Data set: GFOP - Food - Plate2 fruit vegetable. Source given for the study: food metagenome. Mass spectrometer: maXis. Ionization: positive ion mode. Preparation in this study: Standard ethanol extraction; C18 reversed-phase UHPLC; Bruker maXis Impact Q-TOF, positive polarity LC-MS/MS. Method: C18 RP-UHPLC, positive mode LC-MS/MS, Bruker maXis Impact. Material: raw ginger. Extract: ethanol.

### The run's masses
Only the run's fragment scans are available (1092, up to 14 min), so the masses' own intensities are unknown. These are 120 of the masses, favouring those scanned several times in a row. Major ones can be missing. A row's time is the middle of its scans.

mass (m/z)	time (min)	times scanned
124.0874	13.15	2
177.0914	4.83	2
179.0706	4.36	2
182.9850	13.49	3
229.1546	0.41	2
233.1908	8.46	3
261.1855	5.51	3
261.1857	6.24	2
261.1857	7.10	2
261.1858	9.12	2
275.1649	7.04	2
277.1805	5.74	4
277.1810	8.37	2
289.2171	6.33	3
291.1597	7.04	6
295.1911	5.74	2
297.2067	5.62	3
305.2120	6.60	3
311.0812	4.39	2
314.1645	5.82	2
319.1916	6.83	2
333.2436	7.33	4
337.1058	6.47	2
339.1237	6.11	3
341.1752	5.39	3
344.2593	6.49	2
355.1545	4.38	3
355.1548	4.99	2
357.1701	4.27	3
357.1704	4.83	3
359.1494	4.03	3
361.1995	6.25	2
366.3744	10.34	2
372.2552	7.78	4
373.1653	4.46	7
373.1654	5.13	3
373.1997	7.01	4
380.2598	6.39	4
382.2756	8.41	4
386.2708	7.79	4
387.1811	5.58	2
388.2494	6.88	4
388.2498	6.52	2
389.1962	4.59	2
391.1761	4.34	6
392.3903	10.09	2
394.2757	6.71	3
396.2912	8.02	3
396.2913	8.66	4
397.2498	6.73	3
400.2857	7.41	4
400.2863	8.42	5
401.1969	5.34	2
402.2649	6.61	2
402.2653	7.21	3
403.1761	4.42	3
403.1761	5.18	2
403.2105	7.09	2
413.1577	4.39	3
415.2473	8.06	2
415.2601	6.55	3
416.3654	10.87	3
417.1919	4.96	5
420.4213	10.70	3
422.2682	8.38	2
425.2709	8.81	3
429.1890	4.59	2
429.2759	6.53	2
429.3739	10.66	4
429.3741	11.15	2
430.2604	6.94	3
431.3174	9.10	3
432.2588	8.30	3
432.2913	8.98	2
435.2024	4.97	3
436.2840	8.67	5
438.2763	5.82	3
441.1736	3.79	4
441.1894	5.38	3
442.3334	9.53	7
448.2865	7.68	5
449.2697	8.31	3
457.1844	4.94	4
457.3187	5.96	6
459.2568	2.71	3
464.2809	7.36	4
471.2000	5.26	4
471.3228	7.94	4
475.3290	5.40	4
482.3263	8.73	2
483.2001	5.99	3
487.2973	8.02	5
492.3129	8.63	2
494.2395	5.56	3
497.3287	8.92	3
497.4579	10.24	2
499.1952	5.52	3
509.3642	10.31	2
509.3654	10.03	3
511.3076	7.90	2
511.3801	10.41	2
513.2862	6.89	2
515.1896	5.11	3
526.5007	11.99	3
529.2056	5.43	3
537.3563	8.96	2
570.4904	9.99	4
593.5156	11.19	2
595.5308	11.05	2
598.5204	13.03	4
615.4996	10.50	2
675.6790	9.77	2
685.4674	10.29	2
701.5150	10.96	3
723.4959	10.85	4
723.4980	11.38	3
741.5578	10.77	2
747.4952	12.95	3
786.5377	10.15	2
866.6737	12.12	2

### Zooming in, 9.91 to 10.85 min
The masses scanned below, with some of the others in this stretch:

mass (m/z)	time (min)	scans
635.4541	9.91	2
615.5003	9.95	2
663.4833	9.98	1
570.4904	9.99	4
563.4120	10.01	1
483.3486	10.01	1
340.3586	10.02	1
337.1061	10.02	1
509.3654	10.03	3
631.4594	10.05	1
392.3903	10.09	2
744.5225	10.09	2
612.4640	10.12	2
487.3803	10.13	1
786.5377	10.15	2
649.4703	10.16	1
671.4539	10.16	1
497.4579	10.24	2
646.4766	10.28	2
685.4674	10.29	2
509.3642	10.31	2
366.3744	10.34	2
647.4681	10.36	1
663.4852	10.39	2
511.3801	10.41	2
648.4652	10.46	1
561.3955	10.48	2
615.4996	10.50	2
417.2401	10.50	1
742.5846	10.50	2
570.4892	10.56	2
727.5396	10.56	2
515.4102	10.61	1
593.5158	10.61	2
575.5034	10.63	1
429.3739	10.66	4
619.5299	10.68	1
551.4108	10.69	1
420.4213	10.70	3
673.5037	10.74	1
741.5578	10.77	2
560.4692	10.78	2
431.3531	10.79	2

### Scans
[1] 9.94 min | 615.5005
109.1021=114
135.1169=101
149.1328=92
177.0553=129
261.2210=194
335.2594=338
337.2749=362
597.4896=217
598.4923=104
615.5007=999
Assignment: Best ion formula, uncertain: C39H67O5+.
Annotated peaks:
- 109.1021 C8H13+
- 135.1169 C10H15+
- 149.1328 C11H17+
- 177.0553 C10H9O3+
- 261.2210 C18H29O+
- 335.2594 C21H35O3+
- 337.2749 C21H37O3+
- 597.4896 C39H65O4+ loss of H2O
- 615.5007 C39H67O5+ precursor

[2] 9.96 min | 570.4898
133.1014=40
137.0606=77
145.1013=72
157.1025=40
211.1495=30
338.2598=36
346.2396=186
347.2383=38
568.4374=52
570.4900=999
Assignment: Best ion formula, uncertain: C37H64NO3+. Confidence 0.60.
Annotated peaks:
- 133.1014 C10H13+
- 145.1013 C11H13+
- 157.1025 C12H13+
- 211.1495 C16H19+
- 346.2396 C21H32NO3+
- 570.4900 C37H64NO3+ precursor

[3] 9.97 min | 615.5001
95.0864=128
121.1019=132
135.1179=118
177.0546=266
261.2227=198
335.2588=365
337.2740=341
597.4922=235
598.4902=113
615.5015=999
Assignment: Best ion formula, uncertain: C39H67O5+.
Annotated peaks:
- 95.0864 C7H11+
- 121.1019 C9H13+
- 135.1179 C10H15+
- 177.0546 C10H9O3+
- 261.2227 C18H29O+
- 335.2588 C21H35O3+
- 337.2740 C21H37O3+
- 597.4922 C39H65O4+ loss of H2O
- 615.5015 C39H67O5+ precursor

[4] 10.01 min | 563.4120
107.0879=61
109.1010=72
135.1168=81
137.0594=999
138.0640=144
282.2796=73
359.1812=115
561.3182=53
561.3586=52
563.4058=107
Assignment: Fragments with one fitting formula: 135.1168 C10H15+, 109.1010 C8H13+.

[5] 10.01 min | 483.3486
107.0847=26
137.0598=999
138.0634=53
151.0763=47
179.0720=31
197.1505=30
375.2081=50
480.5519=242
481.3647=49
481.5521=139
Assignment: Candidate ion formulas, none certain: C31H47O4+, score 0.18.

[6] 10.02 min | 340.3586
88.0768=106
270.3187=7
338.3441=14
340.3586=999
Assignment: Ion C22H46NO+, likely [M+H]+ of C22H45NO; structure open. This scan alone may not settle the call. Confidence 0.92.
Annotated peaks:
- 88.0768 C4H10NO+
- 340.3586 C22H46NO+ precursor
Candidates for C22H45NO [M+H]+, with the chance of each:
- N-octadecylbutanamide, CCCCCCCCCCCCCCCCCCNC(=O)CCC, p=0.05
- 2-methyl-N-octadecylpropanamide, CCCCCCCCCCCCCCCCCCNC(=O)C(C)C, p=0.03
- 4-octadecylmorpholine, CCCCCCCCCCCCCCCCCCN1CCOCC1, p=0.03
- none of these, p=0.89

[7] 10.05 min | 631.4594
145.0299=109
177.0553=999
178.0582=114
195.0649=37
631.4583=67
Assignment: Best ion formula, uncertain: C38H63O7+. Confidence 0.73.
Annotated peaks:
- 177.0553 C10H9O3+
- 631.4583 C38H63O7+ precursor
Candidates for C38H62O7 [M+H]+, with the chance of each:
- COc1cc(C=CC(=O)OCC2COC(=O)CCCCCCCCCCCCCCCCCCCCCCCCO2)ccc1O, p=0.26
- none of these, p=0.74

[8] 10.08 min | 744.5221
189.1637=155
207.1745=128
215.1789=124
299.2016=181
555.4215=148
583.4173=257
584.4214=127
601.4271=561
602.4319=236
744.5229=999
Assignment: Unassigned.

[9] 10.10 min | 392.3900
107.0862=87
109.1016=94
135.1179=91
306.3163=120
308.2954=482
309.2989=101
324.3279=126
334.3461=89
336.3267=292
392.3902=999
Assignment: Candidate ion formulas, none certain: C26H50NO+, score 0.87. The first would be C26H49NO as [M+H]+. If C26H50NO+: assigned product ions: 336.3267 C22H42NO+, 324.3279 C21H42NO+, 308.2954 C20H38NO+, 306.3163 C21H40N+, 135.1179 C10H15+, 109.1016 C8H13+, 107.0862 C8H11+. Precursor loses C4H8 to 336.3267, C5H8 to 324.3279.

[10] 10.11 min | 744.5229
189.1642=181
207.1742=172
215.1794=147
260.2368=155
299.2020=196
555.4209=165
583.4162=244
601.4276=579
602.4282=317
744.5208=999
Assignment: No annotation.

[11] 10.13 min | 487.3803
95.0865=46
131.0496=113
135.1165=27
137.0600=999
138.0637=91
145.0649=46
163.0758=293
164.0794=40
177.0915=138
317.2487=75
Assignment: Best ion formula, uncertain: C31H51O4+. Confidence 0.58.
Annotated peaks:
- 95.0865 C7H11+
- 131.0496 C9H7O+
- 145.0649 C10H9O+
- 163.0758 C10H11O2+
- 177.0915 C11H13O2+
- 317.2487 C21H33O2+

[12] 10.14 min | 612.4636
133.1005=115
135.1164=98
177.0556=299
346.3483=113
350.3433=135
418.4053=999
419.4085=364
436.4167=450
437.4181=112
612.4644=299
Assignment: Best ion formula, uncertain: C38H62NO5+. Confidence 0.65.
Annotated peaks:
- 135.1164 C10H15+
- 177.0556 C10H9O3+
- 346.3483 C24H44N+
- 350.3433 C23H44NO+
- 418.4053 C28H52NO+
- 436.4167 C28H54NO2+
- 612.4644 C38H62NO5+ precursor

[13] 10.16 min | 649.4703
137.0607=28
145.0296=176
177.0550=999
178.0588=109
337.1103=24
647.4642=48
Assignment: Ion C38H65O8+, likely [M+H]+ of C38H64O8; structure open. Confidence 0.74. Class: Cinnamic acids and derivatives.
Annotated peaks:
- 145.0296 C9H5O2+
- 177.0550 C10H9O3+
Candidates for C38H64O8 [M+H]+, with the chance of each:
- COc1ccc(C=CC(=O)OCCCCCCCCCCCCCCCCCCCCCCCCC(=O)OCC(O)CO)cc1O, p=0.09
- COc1cc(C=CC(=O)OCCCCCCCCCCCCCCCCCCCCCCCCC(=O)OCC(O)CO)ccc1O (in silico), p=0.05
- CCCCCCCC(O)CCCCCCCCCCCCCCCCC(=O)OCC(O)COC(=O)C=Cc1ccc(O)c(OC)c1 (in silico), p=0.03
- COc1cc(C=CC(=O)OCC(O)COC(=O)CCCCCCCCCCCCCCCCCCCCCCCCO)ccc1O (in silico), p=0.03
- none of these, p=0.80

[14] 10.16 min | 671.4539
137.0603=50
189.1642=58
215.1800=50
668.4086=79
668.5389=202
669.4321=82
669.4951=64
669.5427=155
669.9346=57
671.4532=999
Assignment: Appears at about the same time as scan 13, and the two masses fit one molecule, C38H64O8, as [M+H]+ there and [M+Na]+ here. So this ion is probably C38H64NaO8+.

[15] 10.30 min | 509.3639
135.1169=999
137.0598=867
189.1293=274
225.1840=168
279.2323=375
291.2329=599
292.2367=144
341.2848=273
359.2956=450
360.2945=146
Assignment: Fragments with one fitting formula: 135.1169 C10H15+.

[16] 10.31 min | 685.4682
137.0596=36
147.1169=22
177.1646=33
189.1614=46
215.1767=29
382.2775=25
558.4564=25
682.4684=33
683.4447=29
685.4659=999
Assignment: The ion is C39H66NaO8+. This ion alone may not settle the call.

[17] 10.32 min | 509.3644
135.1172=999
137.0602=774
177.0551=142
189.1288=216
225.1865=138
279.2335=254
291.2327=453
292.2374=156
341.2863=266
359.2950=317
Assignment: Candidate ion formulas, none certain: C33H49O4+, score 0.87. The first would be C33H48O4 as [M+H]+. If C33H49O4+: fragments: 359.2950 C24H39O2+, 341.2863 C24H37O+, 291.2327 C19H31O2+, 279.2335 C18H31O2+, 225.1865 C14H25O2+, 189.1288 C13H17O+, 177.0551 C10H9O3+, 135.1172 C10H15+.

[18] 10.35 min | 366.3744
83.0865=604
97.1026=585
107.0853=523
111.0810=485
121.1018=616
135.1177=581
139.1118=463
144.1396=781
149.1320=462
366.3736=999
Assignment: Ion C24H48NO+, likely [M+H]+ of C24H47NO; structure open. Confidence 0.79.
Annotated peaks:
- 83.0865 C6H11+
- 107.0853 C8H11+
- 111.0810 C7H11O+
- 121.1018 C9H13+
- 135.1177 C10H15+
- 139.1118 C9H15O+
- 144.1396 C8H18NO+
- 149.1320 C11H17+
- 366.3736 C24H48NO+ precursor

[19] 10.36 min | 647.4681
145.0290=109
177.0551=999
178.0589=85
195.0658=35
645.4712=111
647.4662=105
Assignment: Best ion formula, uncertain: C42H63O5+. Confidence 0.73.
Annotated peaks:
- 145.0290 C9H5O2+
- 177.0551 C10H9O3+
- 647.4662 C42H63O5+ precursor

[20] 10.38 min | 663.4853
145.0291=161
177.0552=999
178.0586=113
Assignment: The ion is C39H67O8+. Confidence 0.99. Class: Cinnamic acids and derivatives.
Annotated peaks:
- 145.0291 C9H5O2+
- 177.0552 C10H9O3+

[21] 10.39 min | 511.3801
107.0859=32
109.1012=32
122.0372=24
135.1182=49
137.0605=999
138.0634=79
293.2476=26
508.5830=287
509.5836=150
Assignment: Best ion formula, uncertain: C33H51O4+. Confidence 0.51.
Annotated peaks:
- 135.1182 C10H15+

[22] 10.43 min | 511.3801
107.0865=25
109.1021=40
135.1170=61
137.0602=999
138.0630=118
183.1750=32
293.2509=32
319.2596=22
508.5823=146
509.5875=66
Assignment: Best ion formula, uncertain: C33H51O4+. Confidence 0.51.
Annotated peaks:
- 135.1170 C10H15+

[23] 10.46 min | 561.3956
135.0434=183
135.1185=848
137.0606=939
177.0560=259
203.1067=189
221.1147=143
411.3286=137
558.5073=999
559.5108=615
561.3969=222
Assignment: No annotation.

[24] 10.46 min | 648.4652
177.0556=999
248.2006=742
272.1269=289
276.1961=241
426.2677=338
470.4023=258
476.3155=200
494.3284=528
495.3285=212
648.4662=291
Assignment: Best ion formula, uncertain: C41H62NO5+. Confidence 0.72.
Annotated peaks:
- 177.0556 C10H9O3+
- 248.2006 C16H26NO+
- 276.1961 C17H26NO2+
- 470.4023 C31H52NO2+
- 476.3155 C31H42NO3+
- 494.3284 C31H44NO4+

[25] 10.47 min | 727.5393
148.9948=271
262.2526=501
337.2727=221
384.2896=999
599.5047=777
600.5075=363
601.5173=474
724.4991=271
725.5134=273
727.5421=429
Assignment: Unknown.

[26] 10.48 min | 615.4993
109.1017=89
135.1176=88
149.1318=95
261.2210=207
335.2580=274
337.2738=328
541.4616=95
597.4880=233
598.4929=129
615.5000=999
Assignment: Best ion formula, uncertain: C39H67O5+.
Annotated peaks:
- 109.1017 C8H13+
- 135.1176 C10H15+
- 261.2210 C18H29O+
- 335.2580 C21H35O3+
- 337.2738 C21H37O3+
- 541.4616 C36H61O3+ loss of C3H6O2
- 597.4880 C39H65O4+ loss of H2O
- 615.5000 C39H67O5+ precursor

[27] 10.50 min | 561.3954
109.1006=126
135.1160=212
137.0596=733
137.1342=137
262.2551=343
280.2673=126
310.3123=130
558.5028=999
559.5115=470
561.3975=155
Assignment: Unassigned.

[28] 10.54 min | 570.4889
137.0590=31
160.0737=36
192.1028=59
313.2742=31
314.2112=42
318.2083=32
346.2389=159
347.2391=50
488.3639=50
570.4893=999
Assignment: Unknown.

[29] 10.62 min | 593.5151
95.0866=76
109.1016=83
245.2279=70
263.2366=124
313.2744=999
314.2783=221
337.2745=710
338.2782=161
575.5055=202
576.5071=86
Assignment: Ion C37H69O5+, likely [M+H]+ of C37H68O5; structure open. Confidence 1.00. Class: Glycerolipids.
Annotated peaks:
- 95.0866 C7H11+
- 109.1016 C8H13+
- 245.2279 C18H29+
- 263.2366 C18H31O+
- 313.2744 C19H37O3+
- 337.2745 C21H37O3+
- 575.5055 C37H67O4+ loss of H2O

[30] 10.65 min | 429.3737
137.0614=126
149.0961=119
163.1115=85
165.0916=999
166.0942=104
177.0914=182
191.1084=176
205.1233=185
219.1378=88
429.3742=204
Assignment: Ion C29H49O2+, likely [M+H]+ of C29H48O2; structure open. Confidence 0.71. Class: Prenol lipids.
Annotated peaks:
- 149.0961 C10H13O+
- 163.1115 C11H15O+
- 165.0916 C10H13O2+
- 177.0914 C11H13O2+
- 205.1233 C13H17O2+
- 219.1378 C14H19O2+
- 429.3742 C29H49O2+ precursor

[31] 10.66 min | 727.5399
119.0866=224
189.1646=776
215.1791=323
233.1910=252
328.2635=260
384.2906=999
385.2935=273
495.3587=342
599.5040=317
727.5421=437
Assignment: Candidate ion formulas, none certain: C42H71N4O6+, score 0.12. Fragments with one fitting formula: 119.0866 C9H11+.

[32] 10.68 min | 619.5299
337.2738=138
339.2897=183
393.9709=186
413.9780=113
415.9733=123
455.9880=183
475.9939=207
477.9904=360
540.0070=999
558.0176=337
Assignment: Best ion formula, uncertain: C39H71O5+. Much of the strong signal is not assigned to this ion.

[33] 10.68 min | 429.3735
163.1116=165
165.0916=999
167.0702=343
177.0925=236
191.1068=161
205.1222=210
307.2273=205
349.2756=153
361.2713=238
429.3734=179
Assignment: The ion is C29H49O2+. Confidence 0.94. Class: Prenol lipids. This scan alone may not settle the call.
Annotated peaks:
- 163.1116 C11H15O+
- 165.0916 C10H13O2+
- 191.1068 C12H15O2+
- 205.1222 C13H17O2+
- 429.3734 C29H49O2+ precursor

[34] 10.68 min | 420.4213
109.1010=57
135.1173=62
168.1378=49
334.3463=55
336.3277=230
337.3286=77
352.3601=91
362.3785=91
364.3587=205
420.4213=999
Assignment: Precursor loses C4H8 to 364.3587. Fragments with one fitting formula: 135.1173 C10H15+, 109.1010 C8H13+.

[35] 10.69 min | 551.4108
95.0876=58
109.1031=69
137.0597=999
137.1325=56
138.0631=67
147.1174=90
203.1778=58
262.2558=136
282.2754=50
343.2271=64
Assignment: Best ion formula, uncertain: C36H55O4+. Confidence 0.83.
Annotated peaks:
- 137.1325 C10H17+
- 147.1174 C11H15+
- 343.2271 C22H31O3+

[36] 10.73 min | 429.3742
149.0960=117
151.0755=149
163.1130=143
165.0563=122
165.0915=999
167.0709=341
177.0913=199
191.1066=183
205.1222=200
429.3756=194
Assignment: Best ion formula, uncertain: C29H49O2+. Confidence 0.58.
Annotated peaks:
- 149.0960 C10H13O+
- 151.0755 C9H11O2+
- 163.1130 C11H15O+
- 165.0915 C10H13O2+
- 177.0913 C11H13O2+
- 191.1066 C12H15O2+
- 205.1222 C13H17O2+
- 429.3756 C29H49O2+ precursor

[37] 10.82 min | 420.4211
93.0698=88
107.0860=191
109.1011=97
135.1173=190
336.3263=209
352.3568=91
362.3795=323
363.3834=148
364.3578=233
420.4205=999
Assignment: Best ion formula, uncertain: C28H54NO+. Confidence 0.68.
Annotated peaks:
- 93.0698 C7H9+
- 107.0860 C8H11+
- 109.1011 C8H13+
- 135.1173 C10H15+
- 336.3263 C22H42NO+ loss of C6H12
- 352.3568 C23H46NO+ loss of C5H8
- 362.3795 C25H48N+ loss of C3H6O
- 364.3578 C24H46NO+ loss of C4H8
- 420.4205 C28H54NO+ precursor

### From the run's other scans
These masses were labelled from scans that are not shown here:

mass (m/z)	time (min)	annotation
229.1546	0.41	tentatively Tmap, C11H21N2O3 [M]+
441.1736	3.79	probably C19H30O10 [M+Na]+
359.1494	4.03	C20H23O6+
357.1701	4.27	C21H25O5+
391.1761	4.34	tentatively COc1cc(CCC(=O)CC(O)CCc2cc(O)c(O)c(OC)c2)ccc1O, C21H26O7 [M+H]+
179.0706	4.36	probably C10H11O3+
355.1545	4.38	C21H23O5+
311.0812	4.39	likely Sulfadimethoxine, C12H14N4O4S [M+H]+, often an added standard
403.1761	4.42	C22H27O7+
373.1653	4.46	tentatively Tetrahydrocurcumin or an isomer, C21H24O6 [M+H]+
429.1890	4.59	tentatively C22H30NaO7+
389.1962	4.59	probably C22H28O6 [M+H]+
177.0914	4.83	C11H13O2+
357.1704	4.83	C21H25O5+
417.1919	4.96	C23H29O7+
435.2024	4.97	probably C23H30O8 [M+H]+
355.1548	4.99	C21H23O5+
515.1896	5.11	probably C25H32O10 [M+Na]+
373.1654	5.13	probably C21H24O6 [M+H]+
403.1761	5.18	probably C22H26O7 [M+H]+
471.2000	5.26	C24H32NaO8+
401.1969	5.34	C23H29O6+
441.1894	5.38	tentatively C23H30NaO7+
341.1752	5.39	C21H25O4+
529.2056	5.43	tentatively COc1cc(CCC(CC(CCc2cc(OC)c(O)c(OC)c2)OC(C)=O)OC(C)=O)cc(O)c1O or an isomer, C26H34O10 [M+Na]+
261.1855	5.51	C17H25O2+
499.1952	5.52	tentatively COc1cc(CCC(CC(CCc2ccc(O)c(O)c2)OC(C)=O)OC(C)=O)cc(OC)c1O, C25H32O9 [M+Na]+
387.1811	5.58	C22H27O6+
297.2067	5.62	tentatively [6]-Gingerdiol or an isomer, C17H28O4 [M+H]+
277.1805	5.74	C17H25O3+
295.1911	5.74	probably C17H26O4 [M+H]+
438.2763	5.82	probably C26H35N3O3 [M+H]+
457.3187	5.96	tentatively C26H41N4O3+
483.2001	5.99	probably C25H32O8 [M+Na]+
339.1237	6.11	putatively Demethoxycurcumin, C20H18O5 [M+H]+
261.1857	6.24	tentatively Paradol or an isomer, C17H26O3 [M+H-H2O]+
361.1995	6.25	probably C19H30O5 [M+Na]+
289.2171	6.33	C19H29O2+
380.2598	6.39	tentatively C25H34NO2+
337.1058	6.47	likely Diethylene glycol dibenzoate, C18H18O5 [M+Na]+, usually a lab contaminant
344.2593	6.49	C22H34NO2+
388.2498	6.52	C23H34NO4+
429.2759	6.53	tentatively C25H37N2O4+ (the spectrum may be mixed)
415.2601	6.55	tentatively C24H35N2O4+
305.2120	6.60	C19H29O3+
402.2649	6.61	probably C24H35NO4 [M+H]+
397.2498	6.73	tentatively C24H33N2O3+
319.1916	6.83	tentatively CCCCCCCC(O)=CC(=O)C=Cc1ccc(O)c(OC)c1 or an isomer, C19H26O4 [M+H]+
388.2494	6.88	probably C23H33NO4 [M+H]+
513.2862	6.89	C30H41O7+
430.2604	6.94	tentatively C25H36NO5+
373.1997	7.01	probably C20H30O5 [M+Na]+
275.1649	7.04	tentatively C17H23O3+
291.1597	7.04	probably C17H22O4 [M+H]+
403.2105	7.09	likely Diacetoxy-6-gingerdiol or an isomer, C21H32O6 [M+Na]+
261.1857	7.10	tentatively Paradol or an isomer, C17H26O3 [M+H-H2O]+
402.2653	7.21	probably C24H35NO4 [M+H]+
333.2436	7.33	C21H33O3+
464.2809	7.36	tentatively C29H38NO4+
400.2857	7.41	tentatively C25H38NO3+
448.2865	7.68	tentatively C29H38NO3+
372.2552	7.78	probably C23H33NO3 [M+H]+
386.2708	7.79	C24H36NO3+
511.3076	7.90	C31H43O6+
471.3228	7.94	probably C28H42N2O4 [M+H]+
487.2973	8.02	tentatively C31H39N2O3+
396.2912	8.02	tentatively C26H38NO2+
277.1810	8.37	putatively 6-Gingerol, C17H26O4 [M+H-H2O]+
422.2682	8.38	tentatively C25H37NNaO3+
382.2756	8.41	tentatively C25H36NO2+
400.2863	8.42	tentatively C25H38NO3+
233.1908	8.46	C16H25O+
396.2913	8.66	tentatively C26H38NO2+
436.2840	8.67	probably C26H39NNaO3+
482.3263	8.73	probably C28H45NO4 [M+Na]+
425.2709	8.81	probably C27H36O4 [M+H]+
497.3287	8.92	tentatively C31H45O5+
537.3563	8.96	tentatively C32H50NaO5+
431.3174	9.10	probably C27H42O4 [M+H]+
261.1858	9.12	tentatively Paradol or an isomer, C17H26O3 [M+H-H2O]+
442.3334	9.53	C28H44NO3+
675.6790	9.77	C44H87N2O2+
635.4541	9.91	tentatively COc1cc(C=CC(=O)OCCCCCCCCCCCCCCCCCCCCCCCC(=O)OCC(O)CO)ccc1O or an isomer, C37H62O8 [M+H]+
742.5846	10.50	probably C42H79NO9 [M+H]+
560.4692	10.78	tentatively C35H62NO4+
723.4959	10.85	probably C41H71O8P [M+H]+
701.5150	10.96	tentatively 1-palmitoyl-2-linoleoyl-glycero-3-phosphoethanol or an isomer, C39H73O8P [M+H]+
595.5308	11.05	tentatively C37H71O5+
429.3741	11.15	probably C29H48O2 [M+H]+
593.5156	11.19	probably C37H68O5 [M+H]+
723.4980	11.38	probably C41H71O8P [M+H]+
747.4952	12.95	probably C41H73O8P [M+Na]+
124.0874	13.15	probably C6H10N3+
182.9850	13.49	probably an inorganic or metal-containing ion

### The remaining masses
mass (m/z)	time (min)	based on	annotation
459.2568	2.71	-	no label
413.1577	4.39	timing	probably [M+Na]+ of the molecule that gives 391.1761 (C21H26O7)
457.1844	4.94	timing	probably [M+Na]+ of the molecule that gives 435.2024 (C23H30O8)
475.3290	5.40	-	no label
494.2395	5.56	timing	probably [M+NH4]+ of the molecule that gives 499.1952 (C25H32O9)
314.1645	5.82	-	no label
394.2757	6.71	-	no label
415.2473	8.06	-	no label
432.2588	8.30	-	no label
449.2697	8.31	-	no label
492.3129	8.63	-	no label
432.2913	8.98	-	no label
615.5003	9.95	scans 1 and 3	tentatively C39H67O5+
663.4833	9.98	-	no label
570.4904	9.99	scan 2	tentatively C37H64NO3+
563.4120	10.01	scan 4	no label
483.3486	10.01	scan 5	no label
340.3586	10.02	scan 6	probably C22H45NO [M+H]+
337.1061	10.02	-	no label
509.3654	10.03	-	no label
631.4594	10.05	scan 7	tentatively C38H63O7+
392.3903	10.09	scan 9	no label
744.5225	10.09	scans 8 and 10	no label
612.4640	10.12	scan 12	tentatively C38H62NO5+
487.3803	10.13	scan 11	tentatively C31H51O4+
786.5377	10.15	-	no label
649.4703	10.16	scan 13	probably C38H64O8 [M+H]+
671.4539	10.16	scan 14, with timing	probably [M+Na]+ of the molecule that gives 649.4703 (C38H64O8)
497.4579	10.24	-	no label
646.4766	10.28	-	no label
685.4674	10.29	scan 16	probably C39H66NaO8+
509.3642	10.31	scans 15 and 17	no label
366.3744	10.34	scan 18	probably C24H47NO [M+H]+
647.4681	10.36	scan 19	tentatively C42H63O5+
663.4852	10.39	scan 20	C39H67O8+
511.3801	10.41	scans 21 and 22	tentatively C33H51O4+
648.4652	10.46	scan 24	tentatively C41H62NO5+
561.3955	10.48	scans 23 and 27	no label
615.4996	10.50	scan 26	tentatively C39H67O5+
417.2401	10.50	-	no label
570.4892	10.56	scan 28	no label
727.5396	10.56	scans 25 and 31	no label
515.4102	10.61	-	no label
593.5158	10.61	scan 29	probably C37H68O5 [M+H]+
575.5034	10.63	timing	probably [M+H-H2O]+ of the molecule that gives 593.5158 (C37H68O5)
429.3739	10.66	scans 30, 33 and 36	probably C29H48O2 [M+H]+
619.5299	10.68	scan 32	tentatively C39H71O5+ (the spectrum may be mixed)
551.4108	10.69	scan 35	tentatively C36H55O4+
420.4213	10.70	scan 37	tentatively C28H54NO+
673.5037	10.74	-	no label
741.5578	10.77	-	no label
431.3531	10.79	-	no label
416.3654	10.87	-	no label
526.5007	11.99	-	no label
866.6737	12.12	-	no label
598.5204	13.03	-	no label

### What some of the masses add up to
- At 4.34 min, 2 masses probably come from one molecule, tentatively COc1cc(CCC(=O)CC(O)CCc2cc(O)c(O)c(OC)c2)ccc1O (C21H26O7): 391.1761 [M+H]+ and 413.1577 [M+Na]+.
- At 4.97 min, 2 masses probably come from one molecule, C23H30O8: 435.2024 [M+H]+ and 457.1844 [M+Na]+.
- At 5.52 min, 2 masses probably come from one molecule, tentatively COc1cc(CCC(CC(CCc2ccc(O)c(O)c2)OC(C)=O)OC(C)=O)cc(OC)c1O (C25H32O9): 499.1952 [M+Na]+ and 494.2395 [M+NH4]+.
- At 10.16 min, 2 masses probably come from one molecule, C38H64O8: 649.4703 [M+H]+ and 671.4539 [M+Na]+.
- At 10.61 min, 2 masses probably come from one molecule, C37H68O5: 593.5158 [M+H]+ and 575.5034 [M+H-H2O]+.